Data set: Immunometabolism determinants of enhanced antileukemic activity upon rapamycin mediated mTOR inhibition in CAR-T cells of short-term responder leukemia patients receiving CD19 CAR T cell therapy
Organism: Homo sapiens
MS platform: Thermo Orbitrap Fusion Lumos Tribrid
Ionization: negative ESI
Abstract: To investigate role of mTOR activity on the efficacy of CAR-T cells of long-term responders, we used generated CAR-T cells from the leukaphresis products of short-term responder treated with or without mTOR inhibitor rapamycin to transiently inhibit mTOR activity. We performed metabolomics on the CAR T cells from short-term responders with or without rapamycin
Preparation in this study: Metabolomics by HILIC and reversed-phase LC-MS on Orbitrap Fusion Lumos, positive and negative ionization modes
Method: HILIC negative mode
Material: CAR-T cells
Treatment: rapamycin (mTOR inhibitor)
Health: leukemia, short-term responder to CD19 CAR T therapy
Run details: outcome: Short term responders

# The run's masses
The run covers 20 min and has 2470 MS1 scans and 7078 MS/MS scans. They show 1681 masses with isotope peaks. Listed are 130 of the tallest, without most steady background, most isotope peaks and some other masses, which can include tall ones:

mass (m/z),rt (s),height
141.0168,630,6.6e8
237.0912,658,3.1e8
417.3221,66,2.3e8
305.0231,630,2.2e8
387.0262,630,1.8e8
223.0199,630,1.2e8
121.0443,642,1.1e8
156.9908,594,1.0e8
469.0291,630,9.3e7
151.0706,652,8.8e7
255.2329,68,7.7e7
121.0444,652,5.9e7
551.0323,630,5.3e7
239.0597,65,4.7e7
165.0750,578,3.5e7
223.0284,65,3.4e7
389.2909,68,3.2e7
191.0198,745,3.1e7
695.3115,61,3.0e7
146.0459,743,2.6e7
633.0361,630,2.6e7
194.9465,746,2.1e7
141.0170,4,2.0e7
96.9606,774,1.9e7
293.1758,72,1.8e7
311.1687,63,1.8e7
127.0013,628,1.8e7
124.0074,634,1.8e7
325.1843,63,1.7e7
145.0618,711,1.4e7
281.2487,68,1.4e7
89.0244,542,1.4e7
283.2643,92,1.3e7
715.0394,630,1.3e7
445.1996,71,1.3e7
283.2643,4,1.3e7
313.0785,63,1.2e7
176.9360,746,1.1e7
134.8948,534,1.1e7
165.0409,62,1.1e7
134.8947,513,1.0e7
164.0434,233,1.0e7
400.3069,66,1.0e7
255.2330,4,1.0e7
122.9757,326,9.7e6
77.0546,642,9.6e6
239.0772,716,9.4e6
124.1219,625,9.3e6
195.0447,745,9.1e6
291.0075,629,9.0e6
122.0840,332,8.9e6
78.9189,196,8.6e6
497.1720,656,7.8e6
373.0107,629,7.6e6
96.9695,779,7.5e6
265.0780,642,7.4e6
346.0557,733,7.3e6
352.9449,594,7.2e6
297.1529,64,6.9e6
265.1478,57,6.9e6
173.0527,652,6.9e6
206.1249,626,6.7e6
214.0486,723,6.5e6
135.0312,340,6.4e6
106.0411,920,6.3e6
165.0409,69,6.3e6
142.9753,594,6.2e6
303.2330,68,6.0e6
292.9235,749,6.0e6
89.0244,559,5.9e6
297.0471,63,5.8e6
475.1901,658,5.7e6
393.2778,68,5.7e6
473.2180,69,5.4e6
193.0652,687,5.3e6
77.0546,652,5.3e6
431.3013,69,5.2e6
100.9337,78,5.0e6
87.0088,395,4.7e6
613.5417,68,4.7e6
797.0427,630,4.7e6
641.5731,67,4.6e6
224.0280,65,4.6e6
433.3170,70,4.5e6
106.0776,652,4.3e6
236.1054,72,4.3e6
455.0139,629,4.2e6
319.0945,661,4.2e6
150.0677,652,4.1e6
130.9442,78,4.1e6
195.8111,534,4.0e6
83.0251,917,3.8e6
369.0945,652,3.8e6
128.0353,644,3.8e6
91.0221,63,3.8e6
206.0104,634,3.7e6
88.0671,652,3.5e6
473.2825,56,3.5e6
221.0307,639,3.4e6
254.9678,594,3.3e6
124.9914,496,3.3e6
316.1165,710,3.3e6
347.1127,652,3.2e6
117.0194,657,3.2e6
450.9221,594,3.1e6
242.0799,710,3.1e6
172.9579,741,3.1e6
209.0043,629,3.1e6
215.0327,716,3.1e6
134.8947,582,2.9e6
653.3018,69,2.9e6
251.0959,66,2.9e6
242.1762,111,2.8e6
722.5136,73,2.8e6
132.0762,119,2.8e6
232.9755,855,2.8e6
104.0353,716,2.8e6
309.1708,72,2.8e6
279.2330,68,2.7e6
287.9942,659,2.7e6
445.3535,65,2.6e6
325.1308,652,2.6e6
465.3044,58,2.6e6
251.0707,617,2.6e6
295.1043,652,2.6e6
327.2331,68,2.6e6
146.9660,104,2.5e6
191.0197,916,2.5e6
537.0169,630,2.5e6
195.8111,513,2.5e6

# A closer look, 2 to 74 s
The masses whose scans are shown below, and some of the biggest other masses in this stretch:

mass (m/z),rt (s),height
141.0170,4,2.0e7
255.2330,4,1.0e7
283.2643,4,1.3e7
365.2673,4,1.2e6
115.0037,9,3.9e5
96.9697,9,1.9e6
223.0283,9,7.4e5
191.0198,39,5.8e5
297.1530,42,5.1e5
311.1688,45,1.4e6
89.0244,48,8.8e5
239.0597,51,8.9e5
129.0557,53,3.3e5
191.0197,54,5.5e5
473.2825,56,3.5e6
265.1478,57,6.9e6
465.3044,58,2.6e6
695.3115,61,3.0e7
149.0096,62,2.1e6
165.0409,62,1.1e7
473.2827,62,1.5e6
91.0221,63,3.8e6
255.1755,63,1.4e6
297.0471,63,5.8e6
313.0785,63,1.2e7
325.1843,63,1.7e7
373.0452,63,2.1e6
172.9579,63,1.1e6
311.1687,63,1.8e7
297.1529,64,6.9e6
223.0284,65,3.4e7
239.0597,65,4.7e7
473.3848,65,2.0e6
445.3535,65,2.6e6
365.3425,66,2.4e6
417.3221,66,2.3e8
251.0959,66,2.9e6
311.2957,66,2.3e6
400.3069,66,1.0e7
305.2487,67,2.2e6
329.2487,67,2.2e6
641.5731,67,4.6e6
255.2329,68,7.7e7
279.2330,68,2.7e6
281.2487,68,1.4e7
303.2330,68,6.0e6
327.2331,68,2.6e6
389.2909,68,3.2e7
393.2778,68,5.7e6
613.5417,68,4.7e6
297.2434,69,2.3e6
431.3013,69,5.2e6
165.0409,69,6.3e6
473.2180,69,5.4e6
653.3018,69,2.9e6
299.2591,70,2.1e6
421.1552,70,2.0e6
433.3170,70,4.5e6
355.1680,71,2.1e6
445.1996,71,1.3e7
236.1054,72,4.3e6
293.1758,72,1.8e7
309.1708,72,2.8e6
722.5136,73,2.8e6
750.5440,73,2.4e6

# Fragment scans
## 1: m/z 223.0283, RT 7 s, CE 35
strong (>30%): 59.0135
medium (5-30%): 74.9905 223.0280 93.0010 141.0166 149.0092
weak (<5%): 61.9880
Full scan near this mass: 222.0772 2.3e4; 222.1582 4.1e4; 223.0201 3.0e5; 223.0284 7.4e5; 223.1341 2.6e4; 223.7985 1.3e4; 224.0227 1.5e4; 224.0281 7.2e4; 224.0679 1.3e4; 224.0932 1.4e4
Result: Tentative formulas, best first: C7H11O6S-, score 0.75; C10H8ClN2O2-, score 0.11. Top candidate: [M-H]- of C7H12O6S. Assuming C7H11O6S-: assigned product ions: 149.0092 C4H5O6-, 93.0010 C2H5O2S-, 74.9905 C2H3OS-, 59.0135 C2H3O2-.

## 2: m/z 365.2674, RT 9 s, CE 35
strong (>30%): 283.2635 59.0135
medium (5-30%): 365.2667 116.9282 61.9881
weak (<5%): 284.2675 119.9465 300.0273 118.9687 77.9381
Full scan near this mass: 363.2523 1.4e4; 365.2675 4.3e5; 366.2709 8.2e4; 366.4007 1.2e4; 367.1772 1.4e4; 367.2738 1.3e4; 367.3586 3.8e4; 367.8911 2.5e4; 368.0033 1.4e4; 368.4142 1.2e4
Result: Small ions: 59.0135 C2H3O2-. Tentative formulas, best first: C20H36F3O2-, score 0.13.

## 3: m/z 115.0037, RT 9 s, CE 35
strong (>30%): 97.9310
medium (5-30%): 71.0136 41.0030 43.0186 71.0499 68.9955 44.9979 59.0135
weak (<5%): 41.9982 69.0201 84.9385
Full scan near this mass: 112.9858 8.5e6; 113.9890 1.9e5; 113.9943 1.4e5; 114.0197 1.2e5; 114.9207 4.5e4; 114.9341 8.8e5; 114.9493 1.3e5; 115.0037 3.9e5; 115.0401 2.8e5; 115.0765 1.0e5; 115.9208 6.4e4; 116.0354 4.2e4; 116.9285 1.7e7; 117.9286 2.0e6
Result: Ion formula C4H3O4-; adduct and structure open. The spectrum may be mixed.

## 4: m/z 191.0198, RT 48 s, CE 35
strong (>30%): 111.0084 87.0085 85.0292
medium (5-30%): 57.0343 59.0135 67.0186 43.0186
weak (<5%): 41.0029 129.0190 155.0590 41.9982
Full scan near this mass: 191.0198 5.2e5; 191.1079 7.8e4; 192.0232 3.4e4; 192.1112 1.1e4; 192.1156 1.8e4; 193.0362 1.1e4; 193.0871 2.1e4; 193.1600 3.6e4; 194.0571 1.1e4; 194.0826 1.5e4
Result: [M-H]- of Citric acid (C6H8O7); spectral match. O=C(O)CC(O)(CC(=O)O)C(=O)O. (Organic acids and derivatives > Carboxylic acids and derivatives).
Peak assignments: m/z 129.0190 C5H5O4- | m/z 111.0084 C5H3O3- | m/z 87.0085 C3H3O3- | m/z 85.0292 C4H5O2- | m/z 67.0186 C4H3O- | m/z 59.0135 C2H3O2- acetate or sugar cross-ring ion | m/z 57.0343 C3H5O- | m/z 43.0186 C2H3O- | m/z 41.0029 C2HO-

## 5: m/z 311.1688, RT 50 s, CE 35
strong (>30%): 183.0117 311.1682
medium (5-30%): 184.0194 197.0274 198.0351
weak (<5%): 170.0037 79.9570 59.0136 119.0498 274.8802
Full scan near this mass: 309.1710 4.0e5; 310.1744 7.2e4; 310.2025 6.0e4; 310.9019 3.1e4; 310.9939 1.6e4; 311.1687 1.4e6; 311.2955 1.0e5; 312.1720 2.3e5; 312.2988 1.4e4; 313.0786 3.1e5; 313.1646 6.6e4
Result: Ion C17H27O3S-, likely [M-H]- of C17H28O3S; structure open. Confidence 0.99.
Peak assignments: m/z 311.1682 precursor | m/z 197.0274 C9H9O3S- | m/z 184.0194 C8H8O3S-• | m/z 183.0117 C8H7O3S-
Ranked candidates for C17H28O3S [M-H]-: 4-undecan-3-ylbenzenesulfonic acid, CCCCCCCCC(CC)c1ccc(S(=O)(=O)O)cc1 (0.13) | 4-undecan-6-ylbenzenesulfonic acid, CCCCCC(CCCCC)c1ccc(S(=O)(=O)O)cc1 (0.11) | C11-LAS, CCCCCCC(CCCC)c1ccc(S(=O)(=O)O)cc1 (0.07) | 4-undecan-2-ylbenzenesulfonic acid, CCCCCCCCCC(C)c1ccc(S(=O)(=O)O)cc1 (0.07) | not listed (0.62)

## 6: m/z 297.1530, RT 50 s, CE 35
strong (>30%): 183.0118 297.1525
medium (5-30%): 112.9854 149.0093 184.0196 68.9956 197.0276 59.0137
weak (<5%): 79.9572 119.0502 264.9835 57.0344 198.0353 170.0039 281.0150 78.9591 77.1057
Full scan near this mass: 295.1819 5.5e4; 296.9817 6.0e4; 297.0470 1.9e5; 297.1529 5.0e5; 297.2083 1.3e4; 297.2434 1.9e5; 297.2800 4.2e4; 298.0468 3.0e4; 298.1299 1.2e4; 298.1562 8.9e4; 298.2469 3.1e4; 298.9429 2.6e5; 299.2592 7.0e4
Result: Ion C16H25O3S-, likely [M-H]- of C16H26O3S; structure open. Confidence 0.99. Class: Benzene and substituted derivatives.
Peak assignments: m/z 297.1525 precursor | m/z 197.0276 C9H9O3S- | m/z 184.0196 C8H8O3S-• | m/z 183.0118 C8H7O3S- | m/z 59.0137 C2H3O2-

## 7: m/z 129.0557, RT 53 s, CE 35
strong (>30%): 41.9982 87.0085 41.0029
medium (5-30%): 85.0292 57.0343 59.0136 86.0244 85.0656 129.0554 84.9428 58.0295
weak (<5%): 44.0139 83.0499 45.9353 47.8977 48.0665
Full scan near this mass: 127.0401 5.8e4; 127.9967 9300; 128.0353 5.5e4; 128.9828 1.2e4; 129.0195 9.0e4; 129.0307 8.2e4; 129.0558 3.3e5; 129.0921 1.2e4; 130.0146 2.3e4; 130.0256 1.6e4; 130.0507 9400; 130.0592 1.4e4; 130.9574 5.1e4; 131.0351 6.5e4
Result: Ion formula C6H9O3-; adduct and structure open. Confidence 1.00.
Peak assignments: m/z 129.0554 precursor | m/z 87.0085 C3H3O3- | m/z 85.0656 C5H9O- | m/z 85.0292 C4H5O2- | m/z 83.0499 C5H7O- | m/z 59.0136 C2H3O2- | m/z 57.0343 C3H5O- | m/z 41.0029 C2HO-

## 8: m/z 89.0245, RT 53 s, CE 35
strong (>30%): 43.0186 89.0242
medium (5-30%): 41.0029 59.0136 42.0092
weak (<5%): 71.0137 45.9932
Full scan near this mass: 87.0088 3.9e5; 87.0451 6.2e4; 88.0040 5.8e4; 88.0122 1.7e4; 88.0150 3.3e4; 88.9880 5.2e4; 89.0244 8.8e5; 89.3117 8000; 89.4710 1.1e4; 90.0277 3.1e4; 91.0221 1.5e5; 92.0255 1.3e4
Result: Ion formula C3H5O3-; adduct and structure open. Confidence 1.00.
Peak assignments: m/z 89.0242 precursor | m/z 59.0136 C2H3O2- | m/z 43.0186 C2H3O- | m/z 41.0029 C2HO-

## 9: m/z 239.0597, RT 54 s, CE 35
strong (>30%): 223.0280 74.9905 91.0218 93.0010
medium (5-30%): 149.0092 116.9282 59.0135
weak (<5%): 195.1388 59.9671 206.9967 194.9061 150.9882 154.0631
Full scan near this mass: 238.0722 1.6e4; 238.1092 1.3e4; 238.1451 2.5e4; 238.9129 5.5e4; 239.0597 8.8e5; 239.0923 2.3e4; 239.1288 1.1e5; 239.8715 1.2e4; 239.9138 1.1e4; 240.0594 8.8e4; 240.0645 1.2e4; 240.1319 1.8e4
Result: Formula only (level 4): C8H16O6S, [M-H]-.
Peak assignments: m/z 223.0280 C7H11O6S- | m/z 149.0092 C4H5O6- | m/z 93.0010 C2H5O2S- | m/z 91.0218 C3H7OS- | m/z 74.9905 C2H3OS- | m/z 59.0135 C2H3O2-

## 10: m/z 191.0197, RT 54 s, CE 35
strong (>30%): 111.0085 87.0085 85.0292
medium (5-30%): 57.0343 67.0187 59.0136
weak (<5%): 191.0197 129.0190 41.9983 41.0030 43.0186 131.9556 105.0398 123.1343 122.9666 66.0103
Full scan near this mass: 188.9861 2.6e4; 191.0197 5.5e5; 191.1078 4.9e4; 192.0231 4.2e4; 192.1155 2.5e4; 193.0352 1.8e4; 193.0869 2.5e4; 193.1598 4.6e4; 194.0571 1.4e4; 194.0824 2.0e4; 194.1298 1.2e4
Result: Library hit: Citric acid; C6H8O7; [M-H]-; O=C(O)CC(O)(CC(=O)O)C(=O)O.
Peak assignments: m/z 191.0197 precursor | m/z 129.0190 C5H5O4- | m/z 111.0085 C5H3O3- | m/z 87.0085 C3H3O3- | m/z 85.0292 C4H5O2- | m/z 67.0187 C4H3O- | m/z 59.0136 C2H3O2- acetate or sugar cross-ring ion | m/z 57.0343 C3H5O- | m/z 43.0186 C2H3O- | m/z 41.0030 C2HO-

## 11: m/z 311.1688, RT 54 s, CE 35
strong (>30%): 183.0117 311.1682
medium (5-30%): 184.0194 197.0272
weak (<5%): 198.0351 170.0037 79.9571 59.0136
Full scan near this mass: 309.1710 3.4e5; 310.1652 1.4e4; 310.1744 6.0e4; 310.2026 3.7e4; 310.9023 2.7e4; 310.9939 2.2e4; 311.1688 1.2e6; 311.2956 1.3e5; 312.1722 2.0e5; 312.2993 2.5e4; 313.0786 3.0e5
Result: Ion C17H27O3S-, likely [M-H]- of C17H28O3S; structure open. Confidence 0.99. Class: Benzene and substituted derivatives.
Peak assignments: m/z 311.1682 precursor | m/z 197.0272 C9H9O3S- | m/z 184.0194 C8H8O3S-• | m/z 183.0117 C8H7O3S-
Ranked candidates for C17H28O3S [M-H]-: 4-undecan-3-ylbenzenesulfonic acid, CCCCCCCCC(CC)c1ccc(S(=O)(=O)O)cc1 (0.13) | 4-undecan-6-ylbenzenesulfonic acid, CCCCCC(CCCCC)c1ccc(S(=O)(=O)O)cc1 (0.11) | C11-LAS, CCCCCCC(CCCC)c1ccc(S(=O)(=O)O)cc1 (0.07) | 4-undecan-2-ylbenzenesulfonic acid, CCCCCCCCCC(C)c1ccc(S(=O)(=O)O)cc1 (0.07) | not listed (0.62)

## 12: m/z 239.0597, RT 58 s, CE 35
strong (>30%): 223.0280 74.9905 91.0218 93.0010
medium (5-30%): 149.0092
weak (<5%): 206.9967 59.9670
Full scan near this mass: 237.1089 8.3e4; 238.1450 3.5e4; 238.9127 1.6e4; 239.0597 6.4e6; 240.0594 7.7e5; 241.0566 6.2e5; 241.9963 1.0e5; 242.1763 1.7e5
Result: Ion C8H15O6S-; neutral C8H16O6S, RDBE 1; structure open.
Peak assignments: m/z 223.0280 C7H11O6S- | m/z 149.0092 C4H5O6- | m/z 93.0010 C2H5O2S- | m/z 91.0218 C3H7OS- | m/z 74.9905 C2H3OS-

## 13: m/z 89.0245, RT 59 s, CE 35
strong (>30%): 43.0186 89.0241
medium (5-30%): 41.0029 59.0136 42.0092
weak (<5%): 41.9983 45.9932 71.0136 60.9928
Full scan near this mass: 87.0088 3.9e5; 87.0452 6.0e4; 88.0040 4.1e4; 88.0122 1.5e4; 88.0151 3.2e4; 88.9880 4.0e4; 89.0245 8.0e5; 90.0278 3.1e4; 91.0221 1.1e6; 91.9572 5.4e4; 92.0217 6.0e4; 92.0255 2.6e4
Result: Ion formula C3H5O3-; adduct and structure open. Confidence 1.00.
Peak assignments: m/z 89.0241 precursor | m/z 59.0136 C2H3O2- | m/z 43.0186 C2H3O- | m/z 41.0029 C2HO-

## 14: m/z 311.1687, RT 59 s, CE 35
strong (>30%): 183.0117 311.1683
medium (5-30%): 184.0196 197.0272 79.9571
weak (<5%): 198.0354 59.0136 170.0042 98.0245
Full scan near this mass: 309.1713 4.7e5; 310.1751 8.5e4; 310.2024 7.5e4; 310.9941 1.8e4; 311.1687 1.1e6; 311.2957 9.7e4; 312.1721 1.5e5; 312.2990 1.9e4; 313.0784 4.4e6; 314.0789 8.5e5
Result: Ion C17H27O3S-, likely [M-H]- of C17H28O3S; structure open. Confidence 0.99. Class: Benzene and substituted derivatives.
Peak assignments: m/z 311.1683 precursor | m/z 197.0272 C9H9O3S- | m/z 184.0196 C8H8O3S-• | m/z 183.0117 C8H7O3S-
Ranked candidates for C17H28O3S [M-H]-: 4-undecan-3-ylbenzenesulfonic acid, CCCCCCCCC(CC)c1ccc(S(=O)(=O)O)cc1 (0.13) | 4-undecan-6-ylbenzenesulfonic acid, CCCCCC(CCCCC)c1ccc(S(=O)(=O)O)cc1 (0.11) | C11-LAS, CCCCCCC(CCCC)c1ccc(S(=O)(=O)O)cc1 (0.07) | 4-undecan-2-ylbenzenesulfonic acid, CCCCCCCCCC(C)c1ccc(S(=O)(=O)O)cc1 (0.07) | not listed (0.62)

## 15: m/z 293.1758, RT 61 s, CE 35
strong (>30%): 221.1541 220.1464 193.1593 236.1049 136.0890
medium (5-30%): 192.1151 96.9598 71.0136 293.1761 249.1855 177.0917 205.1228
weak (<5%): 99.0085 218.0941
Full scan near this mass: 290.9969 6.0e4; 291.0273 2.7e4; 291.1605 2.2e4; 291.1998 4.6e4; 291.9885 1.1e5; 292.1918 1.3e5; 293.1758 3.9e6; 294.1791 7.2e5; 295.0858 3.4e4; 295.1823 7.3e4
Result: Ion formula C17H25O4-; adduct and structure open. Confidence 1.00.
Peak assignments: m/z 293.1761 precursor | m/z 249.1855 C16H25O2- | m/z 236.1049 C13H16O4-• | m/z 221.1541 C14H21O2- | m/z 220.1464 C14H20O2-• | m/z 205.1228 C13H17O2- | m/z 193.1593 C13H21O- | m/z 192.1151 C12H16O2-• | m/z 177.0917 C11H13O2- | m/z 136.0890 C9H12O-• | m/z 71.0136 C3H3O2-

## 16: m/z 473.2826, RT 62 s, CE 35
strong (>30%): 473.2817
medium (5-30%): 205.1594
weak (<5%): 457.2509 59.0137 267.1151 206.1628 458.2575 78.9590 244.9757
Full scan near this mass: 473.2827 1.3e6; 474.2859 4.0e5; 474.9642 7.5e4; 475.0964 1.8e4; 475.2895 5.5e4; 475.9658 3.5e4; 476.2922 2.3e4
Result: Ion C28H42O4P-, likely [M-H]- of C28H43O4P; structure open. Confidence 0.96.
Peak assignments: m/z 473.2817 precursor | m/z 457.2509 C27H38O4P- | m/z 267.1151 C14H20O3P- | m/z 205.1594 C14H21O-
Ranked candidates for C28H43O4P [M-H]-: bis(2,4-ditert-butylphenyl) hydrogen phosphate, CC(C)(C)c1ccc(OP(=O)(O)Oc2ccc(C(C)(C)C)cc2C(C)(C)C)c(C(C)(C)C)c1 (0.44) | bis(3,5-ditert-butyl-4-hydroxyphenyl)phosphinic acid, CC(C)(C)c1cc(P(=O)(O)c2cc(C(C)(C)C)c(O)c(C(C)(C)C)c2)cc(C(C)(C)C)c1O (0.11) | bis(3,5-ditert-butylphenyl) hydrogen phosphate, CC(C)(C)c1cc(OP(=O)(O)Oc2cc(C(C)(C)C)cc(C(C)(C)C)c2)cc(C(C)(C)C)c1 (0.04) | not listed (0.41)

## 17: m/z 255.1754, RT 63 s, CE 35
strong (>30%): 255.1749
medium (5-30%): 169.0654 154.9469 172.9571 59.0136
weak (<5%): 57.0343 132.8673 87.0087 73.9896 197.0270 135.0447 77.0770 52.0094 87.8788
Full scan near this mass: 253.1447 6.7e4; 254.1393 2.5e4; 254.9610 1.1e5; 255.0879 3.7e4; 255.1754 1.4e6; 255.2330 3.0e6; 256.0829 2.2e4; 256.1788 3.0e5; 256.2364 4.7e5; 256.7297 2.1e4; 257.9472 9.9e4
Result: Small ions: 57.0343 C3H5O-. The spectrum may be mixed.

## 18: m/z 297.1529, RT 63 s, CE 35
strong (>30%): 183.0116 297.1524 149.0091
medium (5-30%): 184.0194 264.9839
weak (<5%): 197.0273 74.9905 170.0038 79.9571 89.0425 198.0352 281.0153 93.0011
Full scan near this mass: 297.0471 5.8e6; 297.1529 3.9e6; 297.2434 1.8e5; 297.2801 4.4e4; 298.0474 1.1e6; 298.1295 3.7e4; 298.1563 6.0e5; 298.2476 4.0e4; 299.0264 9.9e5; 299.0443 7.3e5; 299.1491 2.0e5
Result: Tentatively 4-decan-3-ylbenzenesulfonic acid, CCCCCCCC(CC)c1ccc(S(=O)(=O)O)cc1 or a related isomer (C16H26O3S, [M-H]-). Confidence 0.51. Class: Benzene and substituted derivatives. The spectrum may be mixed.
Peak assignments: m/z 297.1524 precursor | m/z 197.0273 C9H9O3S- | m/z 183.0116 C8H7O3S-
Ranked candidates for C16H26O3S [M-H]-: 4-decan-3-ylbenzenesulfonic acid, CCCCCCCC(CC)c1ccc(S(=O)(=O)O)cc1 (0.08) | 4-decan-2-ylbenzenesulfonic acid, CCCCCCCCC(C)c1ccc(S(=O)(=O)O)cc1 (0.03) | not listed (0.89)

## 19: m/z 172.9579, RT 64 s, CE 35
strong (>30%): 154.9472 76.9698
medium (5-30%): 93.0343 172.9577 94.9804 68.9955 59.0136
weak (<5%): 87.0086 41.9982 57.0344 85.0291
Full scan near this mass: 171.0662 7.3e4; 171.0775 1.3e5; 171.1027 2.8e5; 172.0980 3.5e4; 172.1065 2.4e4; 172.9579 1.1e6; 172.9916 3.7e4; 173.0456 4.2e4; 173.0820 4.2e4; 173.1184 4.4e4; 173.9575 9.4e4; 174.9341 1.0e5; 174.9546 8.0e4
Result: Reads as inorganic or metal-containing ion. Confidence 0.80.

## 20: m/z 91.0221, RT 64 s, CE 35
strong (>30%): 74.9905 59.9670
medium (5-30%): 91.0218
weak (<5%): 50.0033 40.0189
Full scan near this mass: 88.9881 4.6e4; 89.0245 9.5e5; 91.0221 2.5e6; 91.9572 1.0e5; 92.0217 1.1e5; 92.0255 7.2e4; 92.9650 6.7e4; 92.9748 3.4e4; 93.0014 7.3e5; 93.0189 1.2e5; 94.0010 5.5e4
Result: Tentative formulas, best first: C3H7OS-, score 0.69. Top candidate: [M-H]- of C3H8OS.

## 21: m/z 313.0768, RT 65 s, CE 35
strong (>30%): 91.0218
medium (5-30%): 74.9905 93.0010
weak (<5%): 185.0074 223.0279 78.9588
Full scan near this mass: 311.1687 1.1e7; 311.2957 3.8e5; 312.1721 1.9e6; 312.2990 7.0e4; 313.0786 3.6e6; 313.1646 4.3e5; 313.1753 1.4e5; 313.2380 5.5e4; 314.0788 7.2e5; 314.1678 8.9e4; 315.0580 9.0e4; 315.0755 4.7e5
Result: Tentative formulas, best first: C15H13N4O2S-, score 0.45.

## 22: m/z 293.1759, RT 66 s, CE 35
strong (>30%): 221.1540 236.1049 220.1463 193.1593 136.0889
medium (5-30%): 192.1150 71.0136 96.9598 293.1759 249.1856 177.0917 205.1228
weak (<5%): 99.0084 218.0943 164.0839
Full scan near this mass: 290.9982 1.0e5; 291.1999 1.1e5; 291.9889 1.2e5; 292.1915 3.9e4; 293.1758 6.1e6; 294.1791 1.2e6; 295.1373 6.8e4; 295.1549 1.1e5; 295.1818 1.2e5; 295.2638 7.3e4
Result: Ion formula C17H25O4-; adduct and structure open. Confidence 1.00. Class: Prenol lipids.
Peak assignments: m/z 293.1759 precursor | m/z 249.1856 C16H25O2- | m/z 236.1049 C13H16O4-• | m/z 221.1540 C14H21O2- | m/z 220.1463 C14H20O2-• | m/z 205.1228 C13H17O2- | m/z 193.1593 C13H21O- | m/z 192.1150 C12H16O2-• | m/z 177.0917 C11H13O2- | m/z 136.0889 C9H12O-• | m/z 71.0136 C3H3O2-

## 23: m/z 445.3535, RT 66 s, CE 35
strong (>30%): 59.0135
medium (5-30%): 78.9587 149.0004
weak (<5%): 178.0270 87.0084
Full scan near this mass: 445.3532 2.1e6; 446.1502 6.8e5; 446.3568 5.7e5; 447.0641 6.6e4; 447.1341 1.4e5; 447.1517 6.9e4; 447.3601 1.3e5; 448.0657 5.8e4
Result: Small ions: 59.0135 C2H3O2-. Tentative formulas, best first: C25H49O6-, score 0.86.

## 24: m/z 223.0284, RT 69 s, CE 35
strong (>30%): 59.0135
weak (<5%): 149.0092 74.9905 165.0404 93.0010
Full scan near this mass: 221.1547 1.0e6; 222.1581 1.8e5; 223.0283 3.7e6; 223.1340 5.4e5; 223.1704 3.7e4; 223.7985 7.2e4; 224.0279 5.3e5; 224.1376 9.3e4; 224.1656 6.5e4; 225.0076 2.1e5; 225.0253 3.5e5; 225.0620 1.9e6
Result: Elutes with scan 12, whose fragments include this mass, so it may be a piece broken off in the ion source. From this scan alone: Tentative formulas, best first: C7H11O6S-, score 0.90. Top candidate: [M-H]- of C7H12O6S. Assuming C7H11O6S-: assigned ions: 149.0092 C4H5O6-, 59.0135 C2H3O2-.

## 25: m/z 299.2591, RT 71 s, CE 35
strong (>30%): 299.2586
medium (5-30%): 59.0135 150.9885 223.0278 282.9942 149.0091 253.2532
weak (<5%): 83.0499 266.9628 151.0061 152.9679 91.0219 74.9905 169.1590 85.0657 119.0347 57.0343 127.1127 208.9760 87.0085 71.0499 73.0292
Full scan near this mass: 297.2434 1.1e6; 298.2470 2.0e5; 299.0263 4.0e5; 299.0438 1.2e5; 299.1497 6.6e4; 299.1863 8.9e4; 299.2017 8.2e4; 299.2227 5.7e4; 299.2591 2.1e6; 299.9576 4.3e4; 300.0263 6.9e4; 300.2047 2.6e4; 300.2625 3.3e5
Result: Ion formula probably C18H35O3-. This ion alone may not settle the call.

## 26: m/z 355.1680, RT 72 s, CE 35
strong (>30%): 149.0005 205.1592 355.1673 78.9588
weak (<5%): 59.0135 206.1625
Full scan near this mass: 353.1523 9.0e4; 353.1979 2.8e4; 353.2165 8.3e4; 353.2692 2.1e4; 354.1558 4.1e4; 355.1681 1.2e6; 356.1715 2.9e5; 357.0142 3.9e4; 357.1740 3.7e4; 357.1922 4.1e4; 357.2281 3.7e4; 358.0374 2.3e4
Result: Tentative formulas, best first: C18H28O5P-, score 0.58. Top candidate: [M-H]- of C18H29O5P. Assuming C18H28O5P-: fragment formulas: 205.1592 C14H21O-, 149.0005 C4H6O4P-, 78.9588 O3P-, 59.0135 C2H3O2-.

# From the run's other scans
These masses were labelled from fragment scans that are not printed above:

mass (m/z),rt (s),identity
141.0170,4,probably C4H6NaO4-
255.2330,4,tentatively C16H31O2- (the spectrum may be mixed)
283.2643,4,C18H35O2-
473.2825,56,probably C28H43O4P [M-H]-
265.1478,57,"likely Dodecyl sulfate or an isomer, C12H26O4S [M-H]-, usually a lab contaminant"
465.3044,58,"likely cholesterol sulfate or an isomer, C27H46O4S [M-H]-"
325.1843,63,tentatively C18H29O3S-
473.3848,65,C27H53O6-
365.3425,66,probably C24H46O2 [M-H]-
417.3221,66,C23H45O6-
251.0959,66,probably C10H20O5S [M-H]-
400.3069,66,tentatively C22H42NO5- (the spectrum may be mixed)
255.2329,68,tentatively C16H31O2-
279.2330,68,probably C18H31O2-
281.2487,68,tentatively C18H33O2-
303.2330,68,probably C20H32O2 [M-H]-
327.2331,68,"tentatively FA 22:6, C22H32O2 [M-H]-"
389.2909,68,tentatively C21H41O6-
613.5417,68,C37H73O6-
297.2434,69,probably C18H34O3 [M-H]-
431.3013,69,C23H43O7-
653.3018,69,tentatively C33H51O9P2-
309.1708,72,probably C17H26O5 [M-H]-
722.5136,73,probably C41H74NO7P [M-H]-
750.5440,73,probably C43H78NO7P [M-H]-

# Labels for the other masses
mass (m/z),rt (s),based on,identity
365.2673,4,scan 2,unassigned
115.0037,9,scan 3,probably C4H3O4- (the spectrum may be mixed)
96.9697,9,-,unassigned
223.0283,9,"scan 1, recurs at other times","unassigned (perhaps background, or a peak's tail)"
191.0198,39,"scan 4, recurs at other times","putatively Citric acid, C6H8O7 [M-H]- (perhaps background, or a peak's tail)"
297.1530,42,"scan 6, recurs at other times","probably C16H26O3S [M-H]- (perhaps background, or a peak's tail)"
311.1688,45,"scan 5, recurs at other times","probably C17H28O3S [M-H]- (perhaps background, or a peak's tail)"
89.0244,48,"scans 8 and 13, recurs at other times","C3H5O3- (perhaps background, or a peak's tail)"
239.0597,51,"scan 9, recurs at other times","probably C8H16O6S [M-H]- (perhaps background, or a peak's tail)"
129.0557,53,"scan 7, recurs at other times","C6H9O3- (perhaps background, or a peak's tail)"
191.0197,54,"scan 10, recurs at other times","putatively Citric acid, C6H8O7 [M-H]- (perhaps background, or a peak's tail)"
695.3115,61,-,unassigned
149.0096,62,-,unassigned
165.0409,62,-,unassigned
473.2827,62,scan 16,probably C28H43O4P [M-H]-
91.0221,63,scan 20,unassigned
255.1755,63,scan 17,unassigned
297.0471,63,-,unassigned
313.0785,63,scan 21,unassigned
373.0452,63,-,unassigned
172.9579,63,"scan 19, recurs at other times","probably an inorganic or metal-containing ion (perhaps background, or a peak's tail)"
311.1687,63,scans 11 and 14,probably C17H28O3S [M-H]-
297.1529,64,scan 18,"tentatively 4-decan-3-ylbenzenesulfonic acid or an isomer, C16H26O3S [M-H]- (the spectrum may be mixed), usually a lab contaminant"
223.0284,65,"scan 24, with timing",probably an in-source fragment of the molecule that gives 239.0597 (C8H15O6S-)
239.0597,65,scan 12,C8H15O6S-
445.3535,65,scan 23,unassigned
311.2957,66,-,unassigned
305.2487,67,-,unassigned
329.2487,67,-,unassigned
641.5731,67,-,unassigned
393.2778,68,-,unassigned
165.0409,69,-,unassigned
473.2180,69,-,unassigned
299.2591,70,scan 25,tentatively C18H35O3-
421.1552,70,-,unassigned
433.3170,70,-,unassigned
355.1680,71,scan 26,unassigned
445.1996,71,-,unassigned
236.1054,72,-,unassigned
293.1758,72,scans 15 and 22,C17H25O4-